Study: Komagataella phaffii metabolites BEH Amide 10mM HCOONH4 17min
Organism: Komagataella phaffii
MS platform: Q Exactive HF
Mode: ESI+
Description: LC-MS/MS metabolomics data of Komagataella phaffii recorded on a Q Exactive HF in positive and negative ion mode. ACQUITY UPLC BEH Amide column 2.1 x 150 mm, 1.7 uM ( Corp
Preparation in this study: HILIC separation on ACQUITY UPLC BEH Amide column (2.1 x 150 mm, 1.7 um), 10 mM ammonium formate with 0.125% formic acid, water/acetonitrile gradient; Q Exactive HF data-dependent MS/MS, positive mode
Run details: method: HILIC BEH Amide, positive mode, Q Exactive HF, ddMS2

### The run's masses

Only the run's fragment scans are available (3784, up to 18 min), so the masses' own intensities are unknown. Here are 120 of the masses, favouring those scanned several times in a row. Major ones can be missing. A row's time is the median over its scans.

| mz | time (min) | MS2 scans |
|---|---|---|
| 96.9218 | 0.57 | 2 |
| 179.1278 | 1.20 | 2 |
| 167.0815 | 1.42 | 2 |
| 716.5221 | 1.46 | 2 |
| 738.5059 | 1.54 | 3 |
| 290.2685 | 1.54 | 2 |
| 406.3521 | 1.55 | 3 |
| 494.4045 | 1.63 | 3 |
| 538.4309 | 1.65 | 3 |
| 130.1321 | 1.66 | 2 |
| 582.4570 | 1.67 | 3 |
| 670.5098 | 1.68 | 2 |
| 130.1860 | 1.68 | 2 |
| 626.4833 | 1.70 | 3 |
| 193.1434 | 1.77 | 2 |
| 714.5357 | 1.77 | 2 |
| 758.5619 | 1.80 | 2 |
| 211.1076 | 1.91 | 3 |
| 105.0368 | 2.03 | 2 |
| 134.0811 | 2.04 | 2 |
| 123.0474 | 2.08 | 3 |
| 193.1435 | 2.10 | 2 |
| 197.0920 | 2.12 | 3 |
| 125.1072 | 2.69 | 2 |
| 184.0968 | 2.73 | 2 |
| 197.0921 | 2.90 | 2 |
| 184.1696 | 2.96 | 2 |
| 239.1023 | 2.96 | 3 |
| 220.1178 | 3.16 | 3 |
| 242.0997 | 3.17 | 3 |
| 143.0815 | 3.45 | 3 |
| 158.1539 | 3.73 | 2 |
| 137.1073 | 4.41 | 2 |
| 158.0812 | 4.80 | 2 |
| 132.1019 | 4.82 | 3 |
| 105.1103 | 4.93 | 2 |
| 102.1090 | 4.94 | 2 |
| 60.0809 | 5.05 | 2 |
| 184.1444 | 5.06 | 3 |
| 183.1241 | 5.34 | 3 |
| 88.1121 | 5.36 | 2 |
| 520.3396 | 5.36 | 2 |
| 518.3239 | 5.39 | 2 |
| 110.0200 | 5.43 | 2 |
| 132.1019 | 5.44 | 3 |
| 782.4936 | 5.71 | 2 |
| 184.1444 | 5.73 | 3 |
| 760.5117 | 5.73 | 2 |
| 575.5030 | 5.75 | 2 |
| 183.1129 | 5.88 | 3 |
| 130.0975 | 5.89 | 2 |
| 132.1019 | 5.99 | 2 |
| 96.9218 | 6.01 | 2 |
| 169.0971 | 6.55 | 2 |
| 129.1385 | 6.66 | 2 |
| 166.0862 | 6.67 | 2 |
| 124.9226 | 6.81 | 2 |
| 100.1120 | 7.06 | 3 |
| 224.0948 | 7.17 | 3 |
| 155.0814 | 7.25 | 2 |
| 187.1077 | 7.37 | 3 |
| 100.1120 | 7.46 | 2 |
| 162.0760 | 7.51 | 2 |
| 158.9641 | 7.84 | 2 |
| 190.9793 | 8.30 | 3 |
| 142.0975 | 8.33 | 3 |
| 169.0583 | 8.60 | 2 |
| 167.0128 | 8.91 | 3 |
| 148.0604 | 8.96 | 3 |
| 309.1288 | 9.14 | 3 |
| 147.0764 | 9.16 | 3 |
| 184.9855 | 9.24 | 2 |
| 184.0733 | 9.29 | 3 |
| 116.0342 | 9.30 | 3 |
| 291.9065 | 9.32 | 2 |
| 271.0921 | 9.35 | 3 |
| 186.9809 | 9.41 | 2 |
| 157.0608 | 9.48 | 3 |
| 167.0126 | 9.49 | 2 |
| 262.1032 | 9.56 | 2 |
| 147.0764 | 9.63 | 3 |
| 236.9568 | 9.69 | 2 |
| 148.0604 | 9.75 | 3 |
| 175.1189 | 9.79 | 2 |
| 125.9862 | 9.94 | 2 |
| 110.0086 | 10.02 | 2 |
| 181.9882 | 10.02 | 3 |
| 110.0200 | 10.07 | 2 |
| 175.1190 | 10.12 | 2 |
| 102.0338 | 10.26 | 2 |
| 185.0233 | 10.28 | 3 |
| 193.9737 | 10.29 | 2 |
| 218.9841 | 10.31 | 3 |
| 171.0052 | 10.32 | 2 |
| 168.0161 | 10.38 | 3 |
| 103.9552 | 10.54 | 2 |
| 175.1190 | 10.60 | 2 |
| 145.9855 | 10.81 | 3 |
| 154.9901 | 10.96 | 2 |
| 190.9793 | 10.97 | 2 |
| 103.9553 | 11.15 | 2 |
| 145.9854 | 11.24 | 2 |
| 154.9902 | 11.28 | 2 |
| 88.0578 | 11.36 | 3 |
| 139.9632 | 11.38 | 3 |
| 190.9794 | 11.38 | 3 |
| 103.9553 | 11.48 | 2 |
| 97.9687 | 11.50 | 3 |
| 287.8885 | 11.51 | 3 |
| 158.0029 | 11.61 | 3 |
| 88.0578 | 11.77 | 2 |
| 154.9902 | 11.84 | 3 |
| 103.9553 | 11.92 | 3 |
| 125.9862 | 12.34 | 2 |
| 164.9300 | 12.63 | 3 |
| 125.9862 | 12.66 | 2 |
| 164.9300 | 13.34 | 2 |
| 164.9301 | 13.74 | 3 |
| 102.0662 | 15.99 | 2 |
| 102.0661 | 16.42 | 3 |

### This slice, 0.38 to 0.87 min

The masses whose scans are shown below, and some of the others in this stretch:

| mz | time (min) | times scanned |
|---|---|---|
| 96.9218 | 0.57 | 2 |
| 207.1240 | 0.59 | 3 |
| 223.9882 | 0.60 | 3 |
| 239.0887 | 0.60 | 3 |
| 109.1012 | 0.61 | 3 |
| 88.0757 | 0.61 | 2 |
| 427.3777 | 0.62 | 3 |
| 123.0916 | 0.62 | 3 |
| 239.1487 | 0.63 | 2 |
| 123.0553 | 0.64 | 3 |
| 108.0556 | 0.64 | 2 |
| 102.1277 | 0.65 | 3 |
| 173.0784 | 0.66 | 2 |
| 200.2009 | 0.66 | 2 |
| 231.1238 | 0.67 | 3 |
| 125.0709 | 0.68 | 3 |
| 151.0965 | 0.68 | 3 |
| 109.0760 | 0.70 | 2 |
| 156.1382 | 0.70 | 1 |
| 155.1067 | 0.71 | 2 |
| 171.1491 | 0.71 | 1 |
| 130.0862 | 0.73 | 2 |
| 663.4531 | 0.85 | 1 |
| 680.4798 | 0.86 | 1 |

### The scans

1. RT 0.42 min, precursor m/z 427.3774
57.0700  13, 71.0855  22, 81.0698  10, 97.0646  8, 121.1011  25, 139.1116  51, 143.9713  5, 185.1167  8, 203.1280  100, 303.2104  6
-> Ion C26H51O4+, likely [M+H]+ of C26H50O4; structure open. Class: Fatty Acyls.
Peak formulas, by exact mass: m/z 57.0700 C4H9+; m/z 71.0855 C5H11+; m/z 81.0698 C6H9+; m/z 97.0646 C6H9O+; m/z 121.1011 C9H13+; m/z 139.1116 C9H15O+; m/z 185.1167 C10H17O3+; m/z 203.1280 C10H19O4+

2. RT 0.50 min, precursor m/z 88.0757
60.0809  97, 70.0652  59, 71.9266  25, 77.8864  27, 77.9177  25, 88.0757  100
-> Ion C4H10NO+, likely [M+H]+ of C4H9NO; structure open.
Chance of each structure for C4H9NO [M+H]+: Morpholine, C1COCCN1 (0.18); 3-aminobut-3-en-2-ol, C=C(N)C(C)O (0.11); 2-(1-Aziridinyl)ethanol, OCCN1CC1 (0.06); something else (0.65)
Peak formulas, by exact mass: m/z 60.0809 C3H10N+ (loss of CO); m/z 70.0652 C4H8N+ (loss of H2O); m/z 88.0757 C4H10NO+ (precursor)

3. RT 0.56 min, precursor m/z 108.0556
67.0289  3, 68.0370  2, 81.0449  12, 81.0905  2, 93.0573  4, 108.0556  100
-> Ion C5H6N3+, likely [M+H]+ of C5H5N3; structure open.
Peak formulas, by exact mass: m/z 67.0289 C3H3N2+ (loss of C2H3N); m/z 81.0449 C4H5N2+ (loss of HCN); m/z 108.0556 C5H6N3+ (precursor)

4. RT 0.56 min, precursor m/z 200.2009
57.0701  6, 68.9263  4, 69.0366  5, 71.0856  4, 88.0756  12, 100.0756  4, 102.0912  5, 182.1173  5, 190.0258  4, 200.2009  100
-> Ion C12H26NO+, likely [M+H]+ of C12H25NO; structure open.
Peak formulas, by exact mass: m/z 57.0701 C4H9+ (loss of C8H17NO); m/z 71.0856 C5H11+ (loss of C7H15NO); m/z 88.0756 C4H10NO+ (loss of C8H16); m/z 100.0756 C5H10NO+ (loss of C7H16); m/z 102.0912 C5H12NO+ (loss of C7H14); m/z 200.2009 C12H26NO+ (precursor)

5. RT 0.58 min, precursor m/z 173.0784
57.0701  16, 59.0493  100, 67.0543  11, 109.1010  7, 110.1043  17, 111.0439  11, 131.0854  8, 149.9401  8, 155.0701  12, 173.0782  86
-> Tentative composition C6H14NaO4+.
Peak formulas, by exact mass: m/z 57.0701 C4H9+ (loss of C2H5NaO4); m/z 59.0493 C3H7O+ (loss of C3H7NaO3); m/z 67.0543 C5H7+; m/z 173.0782 C6H14NaO4+ (precursor)

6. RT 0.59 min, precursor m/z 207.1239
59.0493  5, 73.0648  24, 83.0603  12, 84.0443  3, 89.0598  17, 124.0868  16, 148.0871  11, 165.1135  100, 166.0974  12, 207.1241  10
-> Composition C10H15N4O+; not identified further.
Peak formulas, by exact mass: m/z 59.0493 C3H7O+ (loss of C7H8N4); m/z 73.0648 C4H9O+ (loss of C6H6N4); m/z 83.0603 C4H7N2+ (loss of C6H8N2O); m/z 124.0868 C6H10N3+ (loss of C4H5NO); m/z 148.0871 C8H10N3+ (loss of C2H5NO); m/z 165.1135 C8H13N4+ (loss of C2H2O); m/z 166.0974 C8H12N3O+ (loss of C2H3N); m/z 207.1241 C10H15N4O+ (precursor)

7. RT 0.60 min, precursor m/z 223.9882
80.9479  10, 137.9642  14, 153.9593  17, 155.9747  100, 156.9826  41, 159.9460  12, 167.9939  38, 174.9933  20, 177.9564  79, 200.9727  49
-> Reads as inorganic or metal-containing ion.

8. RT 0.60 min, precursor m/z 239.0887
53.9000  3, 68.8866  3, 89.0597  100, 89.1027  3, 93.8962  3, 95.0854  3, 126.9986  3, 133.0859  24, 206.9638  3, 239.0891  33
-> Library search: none. No formula scored well. By mass alone: 133.0859 C6H13O3+, 89.0597 C4H9O2+.

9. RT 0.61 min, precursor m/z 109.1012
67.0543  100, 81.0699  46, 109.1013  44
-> Composition C8H13+; not identified further.
Peak formulas, by exact mass: m/z 67.0543 C5H7+ (loss of C3H6); m/z 81.0699 C6H9+ (loss of C2H4); m/z 109.1013 C8H13+ (precursor)

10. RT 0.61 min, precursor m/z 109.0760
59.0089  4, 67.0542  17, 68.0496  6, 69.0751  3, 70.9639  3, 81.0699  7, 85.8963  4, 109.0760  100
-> Composition C6H9N2+; not identified further. Class: Diazines.
Peak formulas, by exact mass: m/z 67.0542 C5H7+ (loss of CH2N2); m/z 68.0496 C4H6N+ (loss of C2H3N); m/z 109.0760 C6H9N2+ (precursor)

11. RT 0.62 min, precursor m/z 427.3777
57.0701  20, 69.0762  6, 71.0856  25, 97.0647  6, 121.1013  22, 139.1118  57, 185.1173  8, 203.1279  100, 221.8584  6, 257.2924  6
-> Ion C26H51O4+, likely [M+H]+ of C26H50O4; structure open. Class: Fatty Acyls.
Peak formulas, by exact mass: m/z 57.0701 C4H9+; m/z 71.0856 C5H11+; m/z 97.0647 C6H9O+; m/z 121.1013 C9H13+; m/z 139.1118 C9H15O+; m/z 185.1173 C10H17O3+; m/z 203.1279 C10H19O4+

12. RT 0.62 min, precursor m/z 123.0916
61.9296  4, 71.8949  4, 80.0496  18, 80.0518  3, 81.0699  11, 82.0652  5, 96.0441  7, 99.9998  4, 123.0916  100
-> Ion C7H11N2+, likely [M+H]+ of C7H10N2; structure open. A better scan would help confirm this.
Peak formulas, by exact mass: m/z 80.0496 C5H6N+ (loss of C2H5N); m/z 81.0699 C6H9+ (loss of CH2N2); m/z 82.0652 C5H8N+ (loss of C2H3N); m/z 123.0916 C7H11N2+ (precursor)

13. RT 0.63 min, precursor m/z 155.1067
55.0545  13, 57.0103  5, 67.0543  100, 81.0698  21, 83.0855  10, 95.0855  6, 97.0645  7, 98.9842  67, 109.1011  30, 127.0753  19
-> Ion C9H15O2+, likely [M+H]+ of C9H14O2; structure open.
Peak formulas, by exact mass: m/z 55.0545 C4H7+ (loss of C5H8O2); m/z 67.0543 C5H7+ (loss of C4H8O2); m/z 81.0698 C6H9+ (loss of C3H6O2); m/z 83.0855 C6H11+ (loss of C3H4O2); m/z 95.0855 C7H11+ (loss of C2H4O2); m/z 97.0645 C6H9O+ (loss of C3H6O); m/z 109.1011 C8H13+ (loss of CH2O2); m/z 127.0753 C7H11O2+ (loss of C2H4)

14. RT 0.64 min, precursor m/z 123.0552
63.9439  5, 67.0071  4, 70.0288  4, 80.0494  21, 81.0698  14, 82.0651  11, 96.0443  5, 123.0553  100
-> Composition C6H7N2O+; not identified further. A better scan would help confirm this.

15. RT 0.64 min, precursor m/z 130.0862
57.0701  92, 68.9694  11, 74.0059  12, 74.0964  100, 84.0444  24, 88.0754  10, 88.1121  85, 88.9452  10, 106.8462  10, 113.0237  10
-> Tentative composition C6H12NO2+. This spectrum alone may not be enough to confirm it.
Peak formulas, by exact mass: m/z 57.0701 C4H9+ (loss of C2H3NO2); m/z 74.0964 C4H12N+ (loss of C2O2); m/z 84.0444 C4H6NO+ (loss of C2H6O); m/z 88.0754 C4H10NO+ (loss of C2H2O)

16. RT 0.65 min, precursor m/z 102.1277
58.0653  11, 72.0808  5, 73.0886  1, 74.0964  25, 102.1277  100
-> Ion C6H16N+, likely [M+H]+ of C6H15N; structure open. Class: Organonitrogen compounds.
Chance of each structure for C6H15N [M+H]+: Triethylamine, CCN(CC)CC (0.45); something else (0.55)
Peak formulas, by exact mass: m/z 58.0653 C3H8N+ (loss of C3H8); m/z 72.0808 C4H10N+ (loss of C2H6); m/z 74.0964 C4H12N+ (loss of C2H4); m/z 102.1277 C6H16N+ (precursor)

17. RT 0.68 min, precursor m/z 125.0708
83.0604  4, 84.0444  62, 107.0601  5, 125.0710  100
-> Composition C6H9N2O+; not identified further.
Peak formulas, by exact mass: m/z 83.0604 C4H7N2+ (loss of C2H2O); m/z 84.0444 C4H6NO+ (loss of C2H3N); m/z 107.0601 C6H7N2+ (loss of H2O); m/z 125.0710 C6H9N2O+ (precursor)

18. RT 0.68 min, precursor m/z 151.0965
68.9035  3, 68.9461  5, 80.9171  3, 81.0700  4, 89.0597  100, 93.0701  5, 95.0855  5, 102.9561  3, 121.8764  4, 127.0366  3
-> Ion C6H15O4+, likely [M+H]+ of C6H14O4; structure open. Class: Organooxygen compounds.
Chance of each structure for C6H14O4 [M+H]+: Triethylene glycol, OCCOCCOCCO (0.49); something else (0.51)
Peak formulas, by exact mass: m/z 89.0597 C4H9O2+ (loss of C2H6O2)

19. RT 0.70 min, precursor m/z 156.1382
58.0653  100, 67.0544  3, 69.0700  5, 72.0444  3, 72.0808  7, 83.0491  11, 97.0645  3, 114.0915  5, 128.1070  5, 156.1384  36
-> [M+H]+ of C9H17NO; a weak lead is Triacetonamine, CC1(C)CC(=O)CC(C)(C)N1 or something close to it. Class: Piperidines.
Chance of each structure for C9H17NO [M+H]+: Triacetonamine, CC1(C)CC(=O)CC(C)(C)N1 (0.41); something else (0.59)
Peak formulas, by exact mass: m/z 58.0653 C3H8N+ (loss of C6H10O); m/z 69.0700 C5H9+ (loss of C4H9NO); m/z 72.0808 C4H10N+ (loss of C5H8O); m/z 83.0491 C5H7O+ (loss of C4H11N); m/z 114.0915 C6H12NO+ (loss of C3H6); m/z 128.1070 C7H14NO+ (loss of C2H4); m/z 156.1384 C9H18NO+ (precursor)

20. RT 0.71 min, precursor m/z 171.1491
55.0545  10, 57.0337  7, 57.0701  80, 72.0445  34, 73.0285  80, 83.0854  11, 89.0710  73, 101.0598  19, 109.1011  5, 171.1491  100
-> Ion C9H19N2O+, likely [M+H]+ of C9H18N2O; structure open.
Chance of each structure for C9H18N2O [M+H]+: 3-Cyclohexyl-1,1-dimethylurea, CN(C)C(=O)NC1CCCCC1 (0.27); N,N,4,4,6-pentamethyl-5,6-dihydro-1,3-oxazin-2-amine, CC1CC(C)(C)N=C(N(C)C)O1 (0.05); something else (0.68)
Peak formulas, by exact mass: m/z 55.0545 C4H7+ (loss of C5H12N2O); m/z 57.0337 C3H5O+ (loss of C6H14N2); m/z 57.0701 C4H9+ (loss of C5H10N2O); m/z 72.0445 C3H6NO+ (loss of C6H13N); m/z 83.0854 C6H11+ (loss of C3H8N2O); m/z 89.0710 C3H9N2O+ (loss of C6H10); m/z 109.1011 C8H13+ (loss of CH6N2O); m/z 171.1491 C9H19N2O+ (precursor)

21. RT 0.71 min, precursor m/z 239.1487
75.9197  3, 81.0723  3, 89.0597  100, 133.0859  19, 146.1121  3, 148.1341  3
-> Likely pentaethylene glycol, OCCOCCOCCOCCOCCO or a close isomer (C10H22O6, [M+H]+). Class: Organooxygen compounds.
Chance of each structure for C10H22O6 [M+H]+: pentaethylene glycol, OCCOCCOCCOCCOCCO (0.44); something else (0.56)
Peak formulas, by exact mass: m/z 89.0597 C4H9O2+ (loss of C6H14O4); m/z 133.0859 C6H13O3+ (loss of C4H10O3)

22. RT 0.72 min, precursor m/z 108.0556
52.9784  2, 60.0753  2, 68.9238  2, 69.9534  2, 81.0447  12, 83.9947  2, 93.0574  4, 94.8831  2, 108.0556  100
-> Ion C5H6N3+, likely [M+H]+ of C5H5N3; structure open.

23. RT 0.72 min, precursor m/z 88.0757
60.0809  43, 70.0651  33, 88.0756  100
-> Composition C4H10NO+; not identified further. May be an in-source fragment.
Peak formulas, by exact mass: m/z 60.0809 C3H10N+ (loss of CO); m/z 70.0651 C4H8N+ (loss of H2O); m/z 88.0756 C4H10NO+ (precursor)

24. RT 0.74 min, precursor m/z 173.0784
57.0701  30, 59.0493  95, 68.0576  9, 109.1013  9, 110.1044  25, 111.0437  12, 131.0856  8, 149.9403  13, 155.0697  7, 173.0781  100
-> Tentative composition C6H14NaO4+.
Peak formulas, by exact mass: m/z 57.0701 C4H9+ (loss of C2H5NaO4); m/z 59.0493 C3H7O+ (loss of C3H7NaO3); m/z 173.0781 C6H14NaO4+ (precursor)

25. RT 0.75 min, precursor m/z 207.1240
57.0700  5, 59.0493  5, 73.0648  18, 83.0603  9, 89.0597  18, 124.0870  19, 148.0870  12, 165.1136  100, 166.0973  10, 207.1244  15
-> Composition C10H15N4O+; not identified further.
Peak formulas, by exact mass: m/z 57.0700 C4H9+ (loss of C6H6N4O); m/z 59.0493 C3H7O+ (loss of C7H8N4); m/z 73.0648 C4H9O+ (loss of C6H6N4); m/z 83.0603 C4H7N2+ (loss of C6H8N2O); m/z 124.0870 C6H10N3+ (loss of C4H5NO); m/z 148.0870 C8H10N3+ (loss of C2H5NO); m/z 165.1136 C8H13N4+ (loss of C2H2O); m/z 166.0973 C8H12N3O+ (loss of C2H3N); m/z 207.1244 C10H15N4O+ (precursor)

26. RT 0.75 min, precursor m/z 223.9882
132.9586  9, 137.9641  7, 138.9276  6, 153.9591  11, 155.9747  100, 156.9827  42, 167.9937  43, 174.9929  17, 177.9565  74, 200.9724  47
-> Reads as inorganic or metal-containing ion.

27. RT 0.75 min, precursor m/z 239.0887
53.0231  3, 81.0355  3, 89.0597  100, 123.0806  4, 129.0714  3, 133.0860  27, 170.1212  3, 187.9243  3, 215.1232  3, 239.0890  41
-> Tentatively Lactone G (AA-DEG), O=C1CCCCC(=O)OCCOCCO1 (C10H16O5, [M+Na]+). This ion alone may not settle the call.
Peak formulas, by exact mass: m/z 89.0597 C4H9O2+ (loss of C6H7NaO3); m/z 133.0860 C6H13O3+ (loss of C4H3NaO2); m/z 239.0890 C10H16NaO5+ (precursor)

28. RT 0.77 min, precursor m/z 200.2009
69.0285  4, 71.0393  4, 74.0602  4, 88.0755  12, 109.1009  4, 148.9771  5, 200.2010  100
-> Ion C12H26NO+, likely [M+H]+ of C12H25NO; structure open.
Chance of each structure for C12H25NO [M+H]+: Dodecanamide, CCCCCCCCCCCC(N)=O (0.49); N-decylacetamide, CCCCCCCCCCNC(C)=O (0.08); something else (0.43)
Peak formulas, by exact mass: m/z 74.0602 C3H8NO+ (loss of C9H18); m/z 88.0755 C4H10NO+ (loss of C8H16); m/z 109.1009 C8H13+; m/z 200.2010 C12H26NO+ (precursor)

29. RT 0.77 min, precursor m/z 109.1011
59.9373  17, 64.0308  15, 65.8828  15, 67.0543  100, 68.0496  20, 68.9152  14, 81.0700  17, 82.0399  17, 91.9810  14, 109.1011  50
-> Composition C8H13+; not identified further. A better scan would help confirm this.

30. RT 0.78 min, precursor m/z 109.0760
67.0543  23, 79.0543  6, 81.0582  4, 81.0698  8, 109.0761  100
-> Composition C6H9N2+; not identified further.
Chance of each structure for C6H8N2 [M+H]+: 2,5-dimethylpyrazine, Cc1cnc(C)cn1 (0.13); p-Phenylenediamine, Nc1ccc(N)cc1 (0.06); something else (0.81)
Peak formulas, by exact mass: m/z 67.0543 C5H7+ (loss of CH2N2); m/z 109.0761 C6H9N2+ (precursor)

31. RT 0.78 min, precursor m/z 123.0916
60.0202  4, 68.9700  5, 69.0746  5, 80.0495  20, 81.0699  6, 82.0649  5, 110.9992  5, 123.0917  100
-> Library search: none. Tentative formulas, best first: C7H11N2+ 0.35. By mass alone: 82.0649 C5H8N+, 81.0699 C6H9+, 80.0495 C5H6N+.

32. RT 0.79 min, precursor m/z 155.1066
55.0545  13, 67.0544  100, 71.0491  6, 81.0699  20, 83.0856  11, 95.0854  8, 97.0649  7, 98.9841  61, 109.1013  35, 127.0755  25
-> Ion C9H15O2+, likely [M+H]+ of C9H14O2; structure open.
Peak formulas, by exact mass: m/z 55.0545 C4H7+ (loss of C5H8O2); m/z 67.0544 C5H7+ (loss of C4H8O2); m/z 71.0491 C4H7O+ (loss of C5H8O); m/z 81.0699 C6H9+ (loss of C3H6O2); m/z 83.0856 C6H11+ (loss of C3H4O2); m/z 95.0854 C7H11+ (loss of C2H4O2); m/z 97.0649 C6H9O+ (loss of C3H6O); m/z 109.1013 C8H13+ (loss of CH2O2); m/z 127.0755 C7H11O2+ (loss of C2H4)

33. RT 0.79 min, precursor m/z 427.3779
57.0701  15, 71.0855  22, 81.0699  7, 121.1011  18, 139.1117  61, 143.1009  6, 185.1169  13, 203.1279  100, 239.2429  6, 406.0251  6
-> Ion C26H51O4+, likely [M+H]+ of C26H50O4; structure open. Class: Fatty Acyls.
Peak formulas, by exact mass: m/z 57.0701 C4H9+; m/z 71.0855 C5H11+; m/z 81.0699 C6H9+; m/z 121.1011 C9H13+; m/z 139.1117 C9H15O+; m/z 185.1169 C10H17O3+; m/z 203.1279 C10H19O4+

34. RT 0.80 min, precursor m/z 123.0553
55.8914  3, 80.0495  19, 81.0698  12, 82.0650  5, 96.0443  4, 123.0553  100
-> Ion C6H7N2O+, likely [M+H]+ of C6H6N2O; structure open.
Peak formulas, by exact mass: m/z 80.0495 C5H6N+ (loss of HNCO); m/z 96.0443 C5H6NO+ (loss of HCN); m/z 123.0553 C6H7N2O+ (precursor)

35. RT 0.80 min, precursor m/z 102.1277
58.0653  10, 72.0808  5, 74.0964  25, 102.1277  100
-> Ion C6H16N+, likely [M+H]+ of C6H15N; structure open. Class: Organonitrogen compounds.
Chance of each structure for C6H15N [M+H]+: Triethylamine, CCN(CC)CC (0.45); something else (0.55)
Peak formulas, by exact mass: m/z 58.0653 C3H8N+ (loss of C3H8); m/z 72.0808 C4H10N+ (loss of C2H6); m/z 74.0964 C4H12N+ (loss of C2H4); m/z 102.1277 C6H16N+ (precursor)

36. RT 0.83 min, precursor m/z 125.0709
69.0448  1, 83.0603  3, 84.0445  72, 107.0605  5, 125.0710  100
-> Composition C6H9N2O+; not identified further.
Peak formulas, by exact mass: m/z 84.0445 C4H6NO+ (loss of C2H3N); m/z 107.0605 C6H7N2+ (loss of H2O); m/z 125.0710 C6H9N2O+ (precursor)

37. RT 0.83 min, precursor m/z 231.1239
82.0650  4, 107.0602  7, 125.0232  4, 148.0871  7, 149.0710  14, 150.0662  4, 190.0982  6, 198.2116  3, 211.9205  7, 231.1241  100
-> Tentative composition C12H15N4O+.
Peak formulas, by exact mass: m/z 82.0650 C5H8N+ (loss of C7H7N3O); m/z 107.0602 C6H7N2+ (loss of C6H8N2O); m/z 148.0871 C8H10N3+ (loss of C4H5NO); m/z 149.0710 C8H9N2O+ (loss of C4H6N2); m/z 150.0662 C7H8N3O+ (loss of C5H7N); m/z 190.0982 C10H12N3O+ (loss of C2H3N); m/z 231.1241 C12H15N4O+ (precursor)

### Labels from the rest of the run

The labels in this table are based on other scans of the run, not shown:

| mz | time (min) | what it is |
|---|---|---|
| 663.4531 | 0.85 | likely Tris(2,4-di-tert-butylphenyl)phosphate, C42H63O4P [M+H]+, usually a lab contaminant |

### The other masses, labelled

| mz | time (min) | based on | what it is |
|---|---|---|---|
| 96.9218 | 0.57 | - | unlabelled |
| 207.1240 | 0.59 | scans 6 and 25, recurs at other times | C10H15N4O+ (perhaps background, or a peak's tail) |
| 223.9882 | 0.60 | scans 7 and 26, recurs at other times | probably an inorganic or metal-containing ion (perhaps background, or a peak's tail) |
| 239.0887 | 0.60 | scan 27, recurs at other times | tentatively Lactone G (AA-DEG), C10H16O5 [M+Na]+, usually a lab contaminant (perhaps background, or a peak's tail) |
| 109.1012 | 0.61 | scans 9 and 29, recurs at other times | C8H13+ (perhaps background, or a peak's tail) |
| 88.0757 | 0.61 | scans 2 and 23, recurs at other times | probably C4H9NO [M+H]+ (perhaps background, or a peak's tail) |
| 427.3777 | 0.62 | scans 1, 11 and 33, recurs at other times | probably C26H50O4 [M+H]+ (perhaps background, or a peak's tail) |
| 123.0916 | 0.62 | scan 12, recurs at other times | probably C7H10N2 [M+H]+ (perhaps background, or a peak's tail) |
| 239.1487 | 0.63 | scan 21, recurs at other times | likely pentaethylene glycol or an isomer, C10H22O6 [M+H]+, usually a lab contaminant (perhaps background, or a peak's tail) |
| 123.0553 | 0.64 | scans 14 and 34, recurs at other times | probably C6H6N2O [M+H]+ (perhaps background, or a peak's tail) |
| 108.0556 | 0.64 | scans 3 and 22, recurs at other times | probably C5H5N3 [M+H]+ (perhaps background, or a peak's tail) |
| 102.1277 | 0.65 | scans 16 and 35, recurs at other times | probably C6H15N [M+H]+ (perhaps background, or a peak's tail) |
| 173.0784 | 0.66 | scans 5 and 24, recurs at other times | tentatively C6H14NaO4+ (perhaps background, or a peak's tail) |
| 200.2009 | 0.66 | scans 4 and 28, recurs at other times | probably C12H25NO [M+H]+ (perhaps background, or a peak's tail) |
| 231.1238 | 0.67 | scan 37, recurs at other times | tentatively C12H15N4O+ (perhaps background, or a peak's tail) |
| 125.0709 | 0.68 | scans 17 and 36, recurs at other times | C6H9N2O+ (perhaps background, or a peak's tail) |
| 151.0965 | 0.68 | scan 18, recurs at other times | probably C6H14O4 [M+H]+ (perhaps background, or a peak's tail) |
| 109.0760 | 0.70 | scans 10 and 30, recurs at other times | C6H9N2+ (perhaps background, or a peak's tail) |
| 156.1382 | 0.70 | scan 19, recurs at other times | tentatively Triacetonamine or an isomer, C9H17NO [M+H]+, usually a lab contaminant (perhaps background, or a peak's tail) |
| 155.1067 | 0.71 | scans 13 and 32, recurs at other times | probably C9H14O2 [M+H]+ (perhaps background, or a peak's tail) |
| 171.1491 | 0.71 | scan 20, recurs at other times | probably C9H18N2O [M+H]+ (perhaps background, or a peak's tail) |
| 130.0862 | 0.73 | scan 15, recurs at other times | tentatively C6H12NO2+ (perhaps background, or a peak's tail) |
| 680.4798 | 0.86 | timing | probably [M+NH4]+ of the molecule that gives 663.4531 (likely Tris(2,4-di-tert-butylphenyl)phosphate), usually a lab contaminant |

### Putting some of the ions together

- At 0.85 min, 2 masses probably come from one molecule, likely Tris(2,4-di-tert-butylphenyl)phosphate (C42H63O4P), usually a lab contaminant: 663.4531 [M+H]+ and 680.4798 [M+NH4]+.